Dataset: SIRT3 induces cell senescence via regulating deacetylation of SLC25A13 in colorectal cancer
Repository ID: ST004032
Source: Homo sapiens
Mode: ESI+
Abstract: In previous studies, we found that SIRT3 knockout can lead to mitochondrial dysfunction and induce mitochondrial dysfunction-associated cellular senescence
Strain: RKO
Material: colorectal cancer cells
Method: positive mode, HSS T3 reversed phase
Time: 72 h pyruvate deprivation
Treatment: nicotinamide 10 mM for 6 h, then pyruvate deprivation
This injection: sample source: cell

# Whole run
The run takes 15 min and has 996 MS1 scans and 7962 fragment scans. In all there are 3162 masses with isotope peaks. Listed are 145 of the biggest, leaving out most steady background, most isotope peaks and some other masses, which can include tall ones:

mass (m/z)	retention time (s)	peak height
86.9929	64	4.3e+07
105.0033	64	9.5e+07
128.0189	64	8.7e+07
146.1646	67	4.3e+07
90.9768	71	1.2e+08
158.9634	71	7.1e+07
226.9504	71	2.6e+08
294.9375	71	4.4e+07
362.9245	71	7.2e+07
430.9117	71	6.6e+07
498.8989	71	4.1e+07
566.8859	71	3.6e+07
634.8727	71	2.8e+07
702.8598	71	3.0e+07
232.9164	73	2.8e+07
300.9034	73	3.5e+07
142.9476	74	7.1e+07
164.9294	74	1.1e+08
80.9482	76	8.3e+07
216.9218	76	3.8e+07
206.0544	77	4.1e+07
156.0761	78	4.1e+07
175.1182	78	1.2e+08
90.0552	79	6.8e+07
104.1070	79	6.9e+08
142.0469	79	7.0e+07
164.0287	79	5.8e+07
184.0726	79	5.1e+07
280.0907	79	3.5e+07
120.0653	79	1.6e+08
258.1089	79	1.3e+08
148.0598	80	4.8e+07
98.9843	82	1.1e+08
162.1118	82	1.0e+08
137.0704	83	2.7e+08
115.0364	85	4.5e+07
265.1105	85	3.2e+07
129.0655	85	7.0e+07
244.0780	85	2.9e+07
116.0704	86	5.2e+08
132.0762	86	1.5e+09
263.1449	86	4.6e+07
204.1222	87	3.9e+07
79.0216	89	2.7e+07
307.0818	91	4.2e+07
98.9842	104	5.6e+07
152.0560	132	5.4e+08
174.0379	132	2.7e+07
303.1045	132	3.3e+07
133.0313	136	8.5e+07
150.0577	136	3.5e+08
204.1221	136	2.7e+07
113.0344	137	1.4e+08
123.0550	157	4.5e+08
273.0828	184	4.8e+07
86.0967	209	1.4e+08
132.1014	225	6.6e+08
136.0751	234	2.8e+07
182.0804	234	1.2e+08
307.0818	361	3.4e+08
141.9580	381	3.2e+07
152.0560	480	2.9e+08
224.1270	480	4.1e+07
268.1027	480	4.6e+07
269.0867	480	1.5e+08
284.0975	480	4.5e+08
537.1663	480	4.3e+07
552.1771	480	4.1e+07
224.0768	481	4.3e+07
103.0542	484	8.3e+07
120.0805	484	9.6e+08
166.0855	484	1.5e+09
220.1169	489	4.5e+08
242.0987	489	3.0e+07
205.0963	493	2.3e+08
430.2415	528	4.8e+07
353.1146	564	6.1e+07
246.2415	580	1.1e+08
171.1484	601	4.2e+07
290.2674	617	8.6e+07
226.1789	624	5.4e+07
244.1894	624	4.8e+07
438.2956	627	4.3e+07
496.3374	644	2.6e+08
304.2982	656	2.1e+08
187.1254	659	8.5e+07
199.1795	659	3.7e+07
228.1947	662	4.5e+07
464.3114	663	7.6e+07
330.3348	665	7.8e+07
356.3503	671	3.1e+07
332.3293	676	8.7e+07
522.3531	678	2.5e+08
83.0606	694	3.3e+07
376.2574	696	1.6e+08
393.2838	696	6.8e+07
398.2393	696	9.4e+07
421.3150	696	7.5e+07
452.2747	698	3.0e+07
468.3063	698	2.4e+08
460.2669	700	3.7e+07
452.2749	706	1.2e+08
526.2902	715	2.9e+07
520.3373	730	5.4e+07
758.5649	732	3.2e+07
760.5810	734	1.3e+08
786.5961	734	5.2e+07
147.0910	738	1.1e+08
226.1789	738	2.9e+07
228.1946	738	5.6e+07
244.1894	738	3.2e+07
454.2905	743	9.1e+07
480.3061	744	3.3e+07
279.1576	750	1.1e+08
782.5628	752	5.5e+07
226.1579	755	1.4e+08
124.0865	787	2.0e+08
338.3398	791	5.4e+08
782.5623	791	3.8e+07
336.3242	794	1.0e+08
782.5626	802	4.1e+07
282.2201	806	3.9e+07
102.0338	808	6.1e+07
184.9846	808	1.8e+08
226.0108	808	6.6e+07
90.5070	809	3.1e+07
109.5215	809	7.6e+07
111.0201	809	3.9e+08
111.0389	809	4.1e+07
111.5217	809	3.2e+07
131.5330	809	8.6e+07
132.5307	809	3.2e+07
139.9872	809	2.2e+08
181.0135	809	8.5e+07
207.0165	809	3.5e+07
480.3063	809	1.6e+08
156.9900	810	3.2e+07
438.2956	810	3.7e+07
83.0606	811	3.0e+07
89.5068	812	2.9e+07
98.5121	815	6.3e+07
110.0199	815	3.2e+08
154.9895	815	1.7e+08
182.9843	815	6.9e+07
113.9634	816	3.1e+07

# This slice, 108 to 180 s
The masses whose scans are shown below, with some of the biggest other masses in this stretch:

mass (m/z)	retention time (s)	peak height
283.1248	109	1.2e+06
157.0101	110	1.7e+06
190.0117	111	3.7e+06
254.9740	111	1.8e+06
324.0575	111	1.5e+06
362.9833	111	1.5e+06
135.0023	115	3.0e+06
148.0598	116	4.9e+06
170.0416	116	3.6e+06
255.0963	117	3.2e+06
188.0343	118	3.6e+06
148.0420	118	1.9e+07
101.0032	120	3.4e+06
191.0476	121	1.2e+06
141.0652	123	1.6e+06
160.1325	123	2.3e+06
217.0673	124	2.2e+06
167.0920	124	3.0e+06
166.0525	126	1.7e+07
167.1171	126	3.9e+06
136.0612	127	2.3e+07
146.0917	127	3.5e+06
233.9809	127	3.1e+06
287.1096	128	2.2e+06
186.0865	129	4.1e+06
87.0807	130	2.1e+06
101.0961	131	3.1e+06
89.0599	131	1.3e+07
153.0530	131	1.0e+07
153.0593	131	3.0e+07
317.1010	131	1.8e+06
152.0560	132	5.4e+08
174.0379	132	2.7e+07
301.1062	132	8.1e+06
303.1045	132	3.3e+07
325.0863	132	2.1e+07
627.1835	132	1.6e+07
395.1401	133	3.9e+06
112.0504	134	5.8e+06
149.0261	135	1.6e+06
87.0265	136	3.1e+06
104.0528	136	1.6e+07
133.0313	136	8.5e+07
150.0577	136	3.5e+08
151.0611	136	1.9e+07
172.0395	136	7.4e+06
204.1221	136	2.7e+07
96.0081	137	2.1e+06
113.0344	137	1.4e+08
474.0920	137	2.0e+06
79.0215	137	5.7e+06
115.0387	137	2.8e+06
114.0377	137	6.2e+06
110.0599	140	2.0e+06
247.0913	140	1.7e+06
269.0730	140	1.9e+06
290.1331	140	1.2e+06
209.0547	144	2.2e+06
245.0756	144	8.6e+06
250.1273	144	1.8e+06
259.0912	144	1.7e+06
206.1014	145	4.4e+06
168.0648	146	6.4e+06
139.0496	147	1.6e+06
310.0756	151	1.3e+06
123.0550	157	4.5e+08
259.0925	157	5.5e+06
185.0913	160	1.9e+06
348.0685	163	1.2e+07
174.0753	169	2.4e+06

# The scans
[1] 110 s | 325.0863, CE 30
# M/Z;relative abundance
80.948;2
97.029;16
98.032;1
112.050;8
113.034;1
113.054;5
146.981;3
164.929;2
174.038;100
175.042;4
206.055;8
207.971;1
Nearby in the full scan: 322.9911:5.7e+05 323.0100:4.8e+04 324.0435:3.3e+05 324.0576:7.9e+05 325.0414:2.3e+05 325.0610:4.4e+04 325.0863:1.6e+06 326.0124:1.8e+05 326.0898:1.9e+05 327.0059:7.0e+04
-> Best ion formula, uncertain: C10H10N10NaO2+. Confidence 0.81.
Annotated peaks: 112.050 C4H6N3O+ | 174.038 C5H5N5NaO+ loss of C5H5N5O

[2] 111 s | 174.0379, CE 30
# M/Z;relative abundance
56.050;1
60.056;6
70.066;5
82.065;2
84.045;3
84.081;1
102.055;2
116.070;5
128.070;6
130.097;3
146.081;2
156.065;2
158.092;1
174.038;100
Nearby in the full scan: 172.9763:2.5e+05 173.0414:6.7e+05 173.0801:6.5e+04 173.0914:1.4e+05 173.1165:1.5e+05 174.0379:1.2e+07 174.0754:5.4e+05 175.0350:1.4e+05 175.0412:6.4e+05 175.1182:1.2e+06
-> Elutes with scan 1, whose fragments include this mass, so it may be a piece broken off in the ion source. From this scan alone: The ion is C5H5N5NaO+. Another ion of the same compound would help confirm this.

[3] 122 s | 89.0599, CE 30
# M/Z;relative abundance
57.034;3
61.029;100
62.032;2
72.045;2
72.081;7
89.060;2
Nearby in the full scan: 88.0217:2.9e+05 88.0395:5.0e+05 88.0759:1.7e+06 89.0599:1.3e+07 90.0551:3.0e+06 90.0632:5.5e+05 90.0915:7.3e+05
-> Ion C4H9O2+, likely [M+H]+ of C4H8O2; structure open. Confidence 0.75.
Annotated peaks: 61.029 C2H5O2+ loss of C2H4 | 89.060 C4H9O2+ (precursor)
Ranked candidates for C4H8O2 [M+H]+: Ethyl acetate, CCOC(C)=O: 0.41 | 2-methoxy-3-methyloxirane, COC1OC1C: 0.05 | 2-methyloxetan-2-ol, CC1(O)CCO1: 0.04 | something else: 0.50

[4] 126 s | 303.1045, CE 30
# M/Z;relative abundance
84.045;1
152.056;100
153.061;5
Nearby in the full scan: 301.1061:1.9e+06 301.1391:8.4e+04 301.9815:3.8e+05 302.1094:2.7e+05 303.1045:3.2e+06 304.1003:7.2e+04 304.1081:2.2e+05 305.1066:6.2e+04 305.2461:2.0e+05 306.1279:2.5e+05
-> This mass peaks at the same time as that of scan 1, and together they fit one molecule, C10H10N10O2, as [M+Na]+ there and [M+H]+ here. From this scan alone: Likely guanine, Nc1nc(O)c2[nH]cnc2n1 (C5H5N5O, [2M+H]+). Another ion of the same compound would help confirm this. Confidence 0.82.
Annotated peaks: 152.056 C5H6N5O+ loss of C5H5N5O

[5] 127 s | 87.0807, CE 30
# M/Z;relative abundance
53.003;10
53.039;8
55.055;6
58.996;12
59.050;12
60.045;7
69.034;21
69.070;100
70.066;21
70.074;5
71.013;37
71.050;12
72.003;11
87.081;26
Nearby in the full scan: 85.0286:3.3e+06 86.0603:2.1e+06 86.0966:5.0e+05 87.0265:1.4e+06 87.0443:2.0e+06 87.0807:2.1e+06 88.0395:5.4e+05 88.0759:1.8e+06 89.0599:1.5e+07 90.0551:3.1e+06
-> Neutral losses: H2O to 69.070. Small ions: 71.050 C4H7O+, 69.070 C5H9+. The spectrum may be mixed.

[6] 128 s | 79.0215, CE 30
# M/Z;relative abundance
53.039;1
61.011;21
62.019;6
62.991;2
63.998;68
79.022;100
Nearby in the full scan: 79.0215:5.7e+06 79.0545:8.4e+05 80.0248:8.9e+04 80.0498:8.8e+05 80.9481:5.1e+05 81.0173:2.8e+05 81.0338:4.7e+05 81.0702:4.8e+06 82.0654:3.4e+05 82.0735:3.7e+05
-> Best ion formula, uncertain: C2H7OS+. Confidence 0.90.
Annotated peaks: 61.011 C2H5S+ loss of H2O | 79.022 C2H7OS+ (precursor)
Ranked candidates for C2H6OS [M+H]+: Dimethyl sulfoxide, C[S+](C)[O-]: 0.41 | 2-Mercaptoethanol, OCCS: 0.04 | something else: 0.55

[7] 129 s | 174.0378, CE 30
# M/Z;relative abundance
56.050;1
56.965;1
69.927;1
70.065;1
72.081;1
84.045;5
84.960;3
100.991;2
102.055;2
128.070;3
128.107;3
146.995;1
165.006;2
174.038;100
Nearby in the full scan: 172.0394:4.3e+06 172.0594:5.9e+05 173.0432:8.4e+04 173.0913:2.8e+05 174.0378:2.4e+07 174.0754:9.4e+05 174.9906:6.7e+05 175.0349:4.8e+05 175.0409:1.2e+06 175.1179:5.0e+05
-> Appears at about the same time as scan 4, and together they fit one molecule, C5H5N5O, as [2M+H]+ there and [M+Na]+ here. So this ion is probably C5H5N5NaO+.

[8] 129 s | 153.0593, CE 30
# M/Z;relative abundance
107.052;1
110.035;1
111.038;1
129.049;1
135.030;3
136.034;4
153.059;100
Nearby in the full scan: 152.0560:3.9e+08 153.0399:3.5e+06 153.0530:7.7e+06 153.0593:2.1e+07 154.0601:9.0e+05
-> The ion is C5H6N5O+. The selected precursor is its M+1 isotope peak.

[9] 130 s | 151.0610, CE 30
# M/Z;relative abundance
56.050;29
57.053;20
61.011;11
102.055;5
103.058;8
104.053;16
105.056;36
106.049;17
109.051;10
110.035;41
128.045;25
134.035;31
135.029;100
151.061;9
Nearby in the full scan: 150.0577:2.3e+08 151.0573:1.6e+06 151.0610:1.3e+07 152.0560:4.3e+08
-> The ion is C5H12NO2S+. The selected precursor is its M+1 isotope peak.

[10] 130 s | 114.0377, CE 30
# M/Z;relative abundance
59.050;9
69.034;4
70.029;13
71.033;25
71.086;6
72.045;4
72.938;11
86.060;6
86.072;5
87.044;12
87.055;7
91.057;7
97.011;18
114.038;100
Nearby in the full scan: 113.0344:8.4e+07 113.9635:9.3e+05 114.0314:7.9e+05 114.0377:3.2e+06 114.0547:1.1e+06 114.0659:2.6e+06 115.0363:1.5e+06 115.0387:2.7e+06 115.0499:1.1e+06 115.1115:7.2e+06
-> Best ion formula, uncertain: C4H5N2O2+. The selected precursor is its M+1 isotope peak. The spectrum may be mixed.

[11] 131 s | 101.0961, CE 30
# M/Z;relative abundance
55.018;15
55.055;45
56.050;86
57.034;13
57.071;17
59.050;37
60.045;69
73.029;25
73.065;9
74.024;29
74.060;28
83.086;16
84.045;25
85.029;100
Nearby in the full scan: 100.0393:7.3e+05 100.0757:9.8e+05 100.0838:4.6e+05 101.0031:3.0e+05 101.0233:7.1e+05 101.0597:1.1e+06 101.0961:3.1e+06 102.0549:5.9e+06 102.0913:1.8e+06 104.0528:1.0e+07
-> The ion is C6H13O+. Much of the strong signal is not assigned to this ion.

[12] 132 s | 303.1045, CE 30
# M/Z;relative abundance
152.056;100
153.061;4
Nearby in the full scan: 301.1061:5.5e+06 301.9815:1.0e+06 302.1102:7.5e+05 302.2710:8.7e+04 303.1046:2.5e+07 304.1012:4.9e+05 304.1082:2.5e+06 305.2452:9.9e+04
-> This mass peaks at the same time as that of scan 1, and the two masses fit one molecule, C10H10N10O2, as [M+Na]+ there and [M+H]+ here. That would make the ion C10H11N10O2+.
Annotated peaks: 152.056 C5H6N5O+ loss of C5H5N5O

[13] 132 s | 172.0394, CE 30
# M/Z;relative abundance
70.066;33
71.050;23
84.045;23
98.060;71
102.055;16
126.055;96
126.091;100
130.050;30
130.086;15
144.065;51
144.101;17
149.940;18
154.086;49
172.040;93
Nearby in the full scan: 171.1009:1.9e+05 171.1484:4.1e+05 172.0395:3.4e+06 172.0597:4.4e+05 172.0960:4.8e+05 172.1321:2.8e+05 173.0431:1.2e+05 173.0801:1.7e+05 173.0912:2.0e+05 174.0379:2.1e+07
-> The ion is C5H11NNaO2S+. Another ion of the same compound would help confirm this.

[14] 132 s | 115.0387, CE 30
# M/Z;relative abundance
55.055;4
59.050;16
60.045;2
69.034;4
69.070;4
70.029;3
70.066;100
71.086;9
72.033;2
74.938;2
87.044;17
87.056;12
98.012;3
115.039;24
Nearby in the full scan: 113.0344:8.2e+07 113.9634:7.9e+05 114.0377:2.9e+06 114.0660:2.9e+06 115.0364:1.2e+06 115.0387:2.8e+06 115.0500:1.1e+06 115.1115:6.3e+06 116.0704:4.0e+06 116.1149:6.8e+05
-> Small ions: 87.044 C4H7O2+. The spectrum may be mixed.

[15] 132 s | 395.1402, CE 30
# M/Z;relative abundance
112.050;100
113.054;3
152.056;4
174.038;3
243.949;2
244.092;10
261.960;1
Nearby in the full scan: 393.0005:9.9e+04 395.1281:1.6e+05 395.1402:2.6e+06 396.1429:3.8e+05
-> Small ions: 112.050 C4H6N3O+. Ranked ion formulas (unconfirmed): C14H19N8O6+, score 0.09.

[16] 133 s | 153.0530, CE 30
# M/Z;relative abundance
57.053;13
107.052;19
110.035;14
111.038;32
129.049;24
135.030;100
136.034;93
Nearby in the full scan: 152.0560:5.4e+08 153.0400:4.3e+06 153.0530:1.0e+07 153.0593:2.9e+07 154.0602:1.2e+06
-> Small ions: 110.035 C4H4N3O+. The spectrum may be mixed.

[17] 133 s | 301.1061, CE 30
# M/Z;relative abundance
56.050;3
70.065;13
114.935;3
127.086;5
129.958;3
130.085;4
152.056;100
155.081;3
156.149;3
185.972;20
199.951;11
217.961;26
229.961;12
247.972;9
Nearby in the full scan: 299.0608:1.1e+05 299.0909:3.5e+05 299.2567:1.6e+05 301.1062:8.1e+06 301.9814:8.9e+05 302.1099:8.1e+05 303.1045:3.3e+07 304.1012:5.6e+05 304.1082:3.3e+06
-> Small ions: 70.065 C4H8N+.

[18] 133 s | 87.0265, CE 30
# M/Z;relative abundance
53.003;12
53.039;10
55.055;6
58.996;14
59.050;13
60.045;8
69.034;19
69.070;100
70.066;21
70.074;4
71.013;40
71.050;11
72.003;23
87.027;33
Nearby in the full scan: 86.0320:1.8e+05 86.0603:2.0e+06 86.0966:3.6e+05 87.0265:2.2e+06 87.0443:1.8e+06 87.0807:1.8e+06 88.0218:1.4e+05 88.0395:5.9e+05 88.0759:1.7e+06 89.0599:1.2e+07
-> Unassigned. The spectrum may be mixed.

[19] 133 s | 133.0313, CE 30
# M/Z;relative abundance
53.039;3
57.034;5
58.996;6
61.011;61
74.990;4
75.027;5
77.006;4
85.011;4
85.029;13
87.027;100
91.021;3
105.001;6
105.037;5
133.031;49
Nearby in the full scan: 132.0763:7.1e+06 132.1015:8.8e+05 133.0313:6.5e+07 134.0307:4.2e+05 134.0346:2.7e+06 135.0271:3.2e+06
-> Ion C5H9O2S+, likely [M+H]+ of C5H8O2S; structure open. Confidence 0.93. Class: Lactones.
Annotated peaks: 57.034 C3H5O+ loss of C2H4OS | 58.996 C2H3S+ loss of C3H6O2 | 61.011 C2H5S+ loss of C3H4O2 | 74.990 C2H3OS+ loss of C3H6O | 75.027 C3H7S+ loss of C2H2O2 | 85.011 C4H5S+ loss of CH4O2 | 85.029 C4H5O2+ loss of CH4S | 87.027 C4H7S+ loss of CH2O2 | 105.001 C3H5O2S+ loss of C2H4 | 105.037 C4H9OS+ loss of CO | 133.031 C5H9O2S+ (precursor)
Ranked candidates for C5H8O2S [M+H]+: 3-methylsulfanyloxolan-2-one, CSC1CCOC1=O: 0.42 | something else: 0.58

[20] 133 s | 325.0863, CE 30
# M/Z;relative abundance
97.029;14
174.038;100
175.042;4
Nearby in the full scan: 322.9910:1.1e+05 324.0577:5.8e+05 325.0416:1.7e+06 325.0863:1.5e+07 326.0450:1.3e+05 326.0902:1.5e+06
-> Appears at about the same time as scan 4, and together they fit one molecule, C5H5N5O, as [2M+H]+ there and [2M+Na]+ here. The ion is then C10H10N10NaO2+.
Annotated peaks: 174.038 C5H5N5NaO+ loss of C5H5N5O

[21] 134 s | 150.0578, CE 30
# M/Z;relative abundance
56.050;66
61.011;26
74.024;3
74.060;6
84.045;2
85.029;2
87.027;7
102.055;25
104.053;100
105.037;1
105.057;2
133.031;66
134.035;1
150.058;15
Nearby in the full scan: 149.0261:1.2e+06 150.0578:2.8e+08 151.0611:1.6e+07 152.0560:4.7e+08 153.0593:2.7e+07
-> Methionine, C5H11NO2S, [M+H]+, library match (level 2). SMILES CSCCC(N)C(=O)O.
Annotated peaks: 56.050 C3H6N+ loss of C2H6O2S | 61.011 C2H5S+ loss of C3H7NO2 | 74.024 C2H4NO2+ loss of C3H8S | 74.060 C3H8NO+ loss of C2H4OS | 84.045 C4H6NO+ | 85.029 C4H5O2+ | 87.027 C4H7S+ loss of CH5NO2 | 102.055 C4H8NO2+ loss of CH4S | 104.053 C4H10NS+ loss of CH2O2 | 105.037 C4H9OS+ loss of CH3NO | 133.031 C5H9O2S+ loss of NH3 | 150.058 C5H12NO2S+ (precursor)

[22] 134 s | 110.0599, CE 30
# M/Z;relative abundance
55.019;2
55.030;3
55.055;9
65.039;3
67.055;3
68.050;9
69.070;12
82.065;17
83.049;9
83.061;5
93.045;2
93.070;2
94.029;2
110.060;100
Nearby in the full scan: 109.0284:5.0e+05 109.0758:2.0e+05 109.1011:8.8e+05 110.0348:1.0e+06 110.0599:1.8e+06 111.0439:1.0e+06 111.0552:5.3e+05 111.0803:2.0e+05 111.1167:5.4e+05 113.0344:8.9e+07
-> Ion C6H8NO+, likely [M+H]+ of C6H7NO; structure open. Confidence 0.72.
Annotated peaks: 55.019 C3H3O+ loss of C3H5N | 55.055 C4H7+ loss of C2HNO | 65.039 C5H5+ loss of CH3NO | 67.055 C5H7+ loss of HNCO | 68.050 C4H6N+ loss of C2H2O | 82.065 C5H8N+ loss of CO | 83.049 C5H7O+ loss of HCN | 94.029 C5H4NO+ loss of CH4 | 110.060 C6H8NO+ (precursor)

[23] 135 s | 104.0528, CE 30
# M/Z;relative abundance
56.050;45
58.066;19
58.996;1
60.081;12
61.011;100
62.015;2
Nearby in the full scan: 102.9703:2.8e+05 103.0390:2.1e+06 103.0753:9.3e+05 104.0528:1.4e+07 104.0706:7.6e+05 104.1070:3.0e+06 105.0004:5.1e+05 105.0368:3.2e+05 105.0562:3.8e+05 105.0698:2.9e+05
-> Comes out with scan 21, whose fragments include this mass, so it may be a piece broken off in the ion source. From this scan alone: Ion C4H10NS+, likely [M+H]+ of C4H9NS; structure open. Confidence 0.99.
Annotated peaks: 56.050 C3H6N+ loss of CH4S | 58.066 C3H8N+ loss of CH2S | 60.081 C3H10N+ loss of CS | 61.011 C2H5S+ loss of C2H5N
Ranked candidates for C4H9NS [M+H]+: CSCCC=N (in silico): 0.15 | 1-(methylsulfanylmethyl)aziridine, CSCN1CC1: 0.08 | N-(methylsulfanylmethyl)ethenamine, C=CNCSC: 0.07 | something else: 0.70

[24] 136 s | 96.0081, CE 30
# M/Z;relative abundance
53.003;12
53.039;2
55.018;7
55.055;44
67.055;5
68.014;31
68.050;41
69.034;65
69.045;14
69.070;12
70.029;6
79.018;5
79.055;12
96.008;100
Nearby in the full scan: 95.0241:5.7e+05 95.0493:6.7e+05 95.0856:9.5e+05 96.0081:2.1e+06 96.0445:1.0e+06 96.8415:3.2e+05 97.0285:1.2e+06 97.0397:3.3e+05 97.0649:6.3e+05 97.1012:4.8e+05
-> Neutral losses: CO to 68.014, HNCO to 53.003. Small ions: 68.014 C3H2NO+.

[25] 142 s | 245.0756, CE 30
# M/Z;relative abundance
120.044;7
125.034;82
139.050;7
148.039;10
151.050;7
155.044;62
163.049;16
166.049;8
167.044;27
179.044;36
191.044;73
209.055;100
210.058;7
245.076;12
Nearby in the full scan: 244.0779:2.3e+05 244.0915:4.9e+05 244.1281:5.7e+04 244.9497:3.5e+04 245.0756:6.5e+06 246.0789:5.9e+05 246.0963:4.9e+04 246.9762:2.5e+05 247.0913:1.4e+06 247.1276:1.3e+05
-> Pseudouridine, C9H12N2O6, [M+H]+, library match (level 2). SMILES O=c1[nH]cc(C2OC(CO)C(O)C2O)c(=O)[nH]1. Class: Nucleosides, nucleotides, and analogues > Nucleoside and nucleotide analogues.
Annotated peaks: 120.044 C7H6NO+ loss of C2H7NO5 | 125.034 C5H5N2O2+ loss of C4H8O4 | 139.050 C6H7N2O2+ loss of C3H6O4 | 148.039 C8H6NO2+ | 151.050 C7H7N2O2+ loss of C2H6O4 | 155.044 C6H7N2O3+ loss of C3H6O3 | 163.049 C8H7N2O2+ | 166.049 C8H8NO3+ loss of CH5NO3 | 167.044 C7H7N2O3+ loss of C2H6O3 | 179.044 C8H7N2O3+ | 191.044 C9H7N2O3+ loss of 3 H2O | 209.055 C9H9N2O4+ loss of 2 H2O | 245.076 C9H13N2O6+ (precursor)

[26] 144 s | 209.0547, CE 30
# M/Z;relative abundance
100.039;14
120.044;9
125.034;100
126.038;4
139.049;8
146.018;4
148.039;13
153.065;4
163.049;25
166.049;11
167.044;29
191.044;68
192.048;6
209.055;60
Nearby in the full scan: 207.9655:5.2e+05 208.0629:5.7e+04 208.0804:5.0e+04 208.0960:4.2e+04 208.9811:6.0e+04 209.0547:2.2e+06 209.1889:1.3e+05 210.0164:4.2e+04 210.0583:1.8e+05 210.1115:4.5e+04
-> Appears at about the same time as scan 25, and the two masses fit one molecule, C9H12N2O6, as [M+H]+ there and [M+H-2H2O]+ here. The ion is then C9H9N2O4+.
Annotated peaks: 100.039 C4H6NO2+ loss of C5H3NO2 | 120.044 C7H6NO+ loss of C2H3NO3 | 125.034 C5H5N2O2+ loss of C4H4O2 | 139.049 C6H7N2O2+ loss of C3H2O2 | 148.039 C8H6NO2+ loss of CH3NO2 | 153.065 C7H9N2O2+ loss of C2O2 | 163.049 C8H7N2O2+ loss of CH2O2 | 166.049 C8H8NO3+ loss of HNCO | 167.044 C7H7N2O3+ loss of C2H2O | 191.044 C9H7N2O3+ loss of H2O | 209.055 C9H9N2O4+ (precursor)

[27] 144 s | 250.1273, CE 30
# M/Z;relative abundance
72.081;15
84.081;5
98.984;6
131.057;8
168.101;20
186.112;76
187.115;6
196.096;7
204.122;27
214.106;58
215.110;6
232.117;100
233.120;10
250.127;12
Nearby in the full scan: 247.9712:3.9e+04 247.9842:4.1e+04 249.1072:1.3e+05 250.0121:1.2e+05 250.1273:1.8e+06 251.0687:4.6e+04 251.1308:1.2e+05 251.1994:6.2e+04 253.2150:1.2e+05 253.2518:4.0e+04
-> Ion C10H20NO6+, likely [M+H]+ of C10H19NO6; structure open. Confidence 0.99. Class: Carboxylic acids and derivatives.
Annotated peaks: 72.081 C4H10N+ loss of C6H10O6 | 84.081 C5H10N+ loss of C5H10O6 | 168.101 C9H14NO2+ | 186.112 C9H16NO3+ loss of CH2O2 + H2O | 196.096 C10H14NO3+ loss of 3 H2O | 204.122 C9H18NO4+ loss of CH2O2 | 214.106 C10H16NO4+ loss of 2 H2O | 232.117 C10H18NO5+ loss of H2O | 250.127 C10H20NO6+ (precursor)
Ranked candidates for C10H19NO6 [M+H]+: CC(C)C(NCC1(O)OCC(O)C1O)C(=O)O (in silico): 0.14 | CC(C)C(NCC(=O)C(O)C(O)CO)C(=O)O: 0.13 | O=C(O)CCCCNCC1(O)OCC(O)C1O: 0.04 | something else: 0.69

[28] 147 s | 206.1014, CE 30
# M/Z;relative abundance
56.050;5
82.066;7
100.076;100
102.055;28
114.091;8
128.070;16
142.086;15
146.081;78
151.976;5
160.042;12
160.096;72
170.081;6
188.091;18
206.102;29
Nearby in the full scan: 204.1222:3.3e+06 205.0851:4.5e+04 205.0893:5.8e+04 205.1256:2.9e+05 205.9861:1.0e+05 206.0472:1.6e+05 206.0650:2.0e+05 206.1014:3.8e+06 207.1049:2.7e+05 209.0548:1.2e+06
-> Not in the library, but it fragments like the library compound (CC(O)CNC(CO)C(=O)O) offset by +42.0106 = +C2H2O. Formula C8H15NO5, [M+H]+. Reads as an acetyl group added. The formula is firmer than the structure.
Annotated peaks: 56.050 C3H6N+ loss of C5H10O5 | 82.066 C5H8N+ loss of C3H8O5 | 100.076 C5H10NO+ loss of C3H6O4 | 102.055 C4H8NO2+ loss of C4H8O3 | 114.091 C6H12NO+ loss of C2H4O4 | 128.070 C6H10NO2+ loss of C2H6O3 | 142.086 C7H12NO2+ loss of CH2O2 + H2O | 146.081 C6H12NO3+ loss of C2H4O2 | 160.096 C7H14NO3+ loss of CH2O2 | 170.081 C8H12NO3+ loss of 2 H2O | 188.091 C8H14NO4+ loss of H2O | 206.102 C8H16NO5+ (precursor)

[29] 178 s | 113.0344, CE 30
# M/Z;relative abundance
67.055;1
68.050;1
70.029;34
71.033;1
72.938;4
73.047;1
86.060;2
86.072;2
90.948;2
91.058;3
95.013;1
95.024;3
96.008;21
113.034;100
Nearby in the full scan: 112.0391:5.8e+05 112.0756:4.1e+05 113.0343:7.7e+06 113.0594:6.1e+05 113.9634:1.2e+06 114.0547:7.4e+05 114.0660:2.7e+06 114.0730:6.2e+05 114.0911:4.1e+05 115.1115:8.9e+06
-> Level 2: Uracil | C4H4N2O2 | [M+H]+ | O=c1cc[nH]c(=O)[nH]1. Compound class: Diazines.
Annotated peaks: 70.029 C3H4NO+ loss of HNCO | 95.024 C4H3N2O+ loss of H2O | 96.008 C4H2NO2+ loss of NH3 | 113.034 C4H5N2O2+ (precursor)

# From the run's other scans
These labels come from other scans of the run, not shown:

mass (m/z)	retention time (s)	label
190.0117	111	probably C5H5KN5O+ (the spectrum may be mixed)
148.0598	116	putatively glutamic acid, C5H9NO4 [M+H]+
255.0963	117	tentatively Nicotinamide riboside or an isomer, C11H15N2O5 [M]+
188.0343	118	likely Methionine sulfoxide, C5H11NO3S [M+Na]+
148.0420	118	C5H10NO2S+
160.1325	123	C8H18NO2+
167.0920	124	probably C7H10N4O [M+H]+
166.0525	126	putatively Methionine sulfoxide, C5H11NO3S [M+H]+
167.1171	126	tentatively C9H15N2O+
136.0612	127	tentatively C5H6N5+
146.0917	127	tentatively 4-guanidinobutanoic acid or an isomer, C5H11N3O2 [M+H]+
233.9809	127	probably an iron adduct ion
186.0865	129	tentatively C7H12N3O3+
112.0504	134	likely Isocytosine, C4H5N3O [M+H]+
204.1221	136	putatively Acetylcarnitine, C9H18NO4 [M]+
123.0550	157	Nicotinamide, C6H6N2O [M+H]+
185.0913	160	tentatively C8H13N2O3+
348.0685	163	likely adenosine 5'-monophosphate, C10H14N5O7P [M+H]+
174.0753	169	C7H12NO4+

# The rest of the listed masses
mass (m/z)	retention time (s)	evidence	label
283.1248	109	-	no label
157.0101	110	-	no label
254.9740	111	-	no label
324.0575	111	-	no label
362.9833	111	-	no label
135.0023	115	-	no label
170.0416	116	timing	probably [M+Na]+ of the molecule that gives 148.0598 (putatively glutamic acid)
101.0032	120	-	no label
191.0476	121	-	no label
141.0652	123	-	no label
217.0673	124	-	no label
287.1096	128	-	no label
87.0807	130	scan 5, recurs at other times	no label (perhaps background, or a peak's tail)
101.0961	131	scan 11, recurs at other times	probably C6H13O+ (the spectrum may be mixed) (perhaps background, or a peak's tail)
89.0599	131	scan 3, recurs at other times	probably C4H8O2 [M+H]+ (perhaps background, or a peak's tail)
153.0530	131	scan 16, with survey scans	probably an isotope peak of 152.0560
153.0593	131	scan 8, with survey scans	probably an isotope peak of 150.0577
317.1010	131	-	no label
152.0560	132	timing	probably [M+H]+ of the molecule that gives 303.1045 (likely guanine)
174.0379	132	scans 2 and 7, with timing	probably [M+Na]+ of the molecule that gives 303.1045 (likely guanine)
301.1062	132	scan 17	no label
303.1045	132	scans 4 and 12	likely guanine, C5H5N5O [2M+H]+
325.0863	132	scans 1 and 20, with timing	probably [2M+Na]+ of the molecule that gives 303.1045 (likely guanine)
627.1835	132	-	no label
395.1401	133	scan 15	no label
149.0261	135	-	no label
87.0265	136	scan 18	no label
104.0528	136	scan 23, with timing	C4H10NS+, probably an in-source fragment of the molecule that gives 150.0577 (putatively Methionine)
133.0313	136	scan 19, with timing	probably [M+H-NH3]+ of the molecule that gives 150.0577 (putatively Methionine)
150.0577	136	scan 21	putatively Methionine, C5H11NO2S [M+H]+
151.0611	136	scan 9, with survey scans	probably an isotope peak of 150.0577
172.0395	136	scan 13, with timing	probably [M+Na]+ of the molecule that gives 150.0577 (putatively Methionine)
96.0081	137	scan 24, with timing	probably [M+H-NH3]+ of the molecule that gives 113.0344 (putatively Uracil)
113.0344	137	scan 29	putatively Uracil, C4H4N2O2 [M+H]+
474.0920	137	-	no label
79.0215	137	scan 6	tentatively C2H7OS+
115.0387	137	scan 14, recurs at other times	no label (perhaps background, or a peak's tail)
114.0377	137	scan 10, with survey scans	probably an isotope peak of 113.0344
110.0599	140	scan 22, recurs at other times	probably C6H7NO [M+H]+ (perhaps background, or a peak's tail)
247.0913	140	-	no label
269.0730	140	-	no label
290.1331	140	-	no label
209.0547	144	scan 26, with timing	probably [M+H-2H2O]+ of the molecule that gives 245.0756 (putatively Pseudouridine)
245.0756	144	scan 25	putatively Pseudouridine, C9H12N2O6 [M+H]+
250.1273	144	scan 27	probably C10H19NO6 [M+H]+
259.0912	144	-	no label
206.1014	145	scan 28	probably C8H15NO5 [M+H]+
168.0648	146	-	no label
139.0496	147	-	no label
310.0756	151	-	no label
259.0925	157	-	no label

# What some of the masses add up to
- At 116 s, 2 masses probably come from one molecule, putatively glutamic acid (C5H9NO4): 148.0598 [M+H]+ and 170.0416 [M+Na]+.
- At 132 s, 4 masses probably come from one molecule, likely guanine (C5H5N5O): 303.1045 [2M+H]+, 152.0560 [M+H]+, 174.0379 [M+Na]+ and 325.0863 [2M+Na]+.
- At 136 s, 4 masses probably come from one molecule, putatively Methionine (C5H11NO2S): 150.0577 [M+H]+, 172.0395 [M+Na]+, 133.0313 [M+H-NH3]+ and 104.0528 fragment.
- At 137 s, 2 masses probably come from one molecule, putatively Uracil (C4H4N2O2): 113.0344 [M+H]+ and 96.0081 [M+H-NH3]+.
- At 144 s, 2 masses probably come from one molecule, putatively Pseudouridine (C9H12N2O6): 245.0756 [M+H]+ and 209.0547 [M+H-2H2O]+.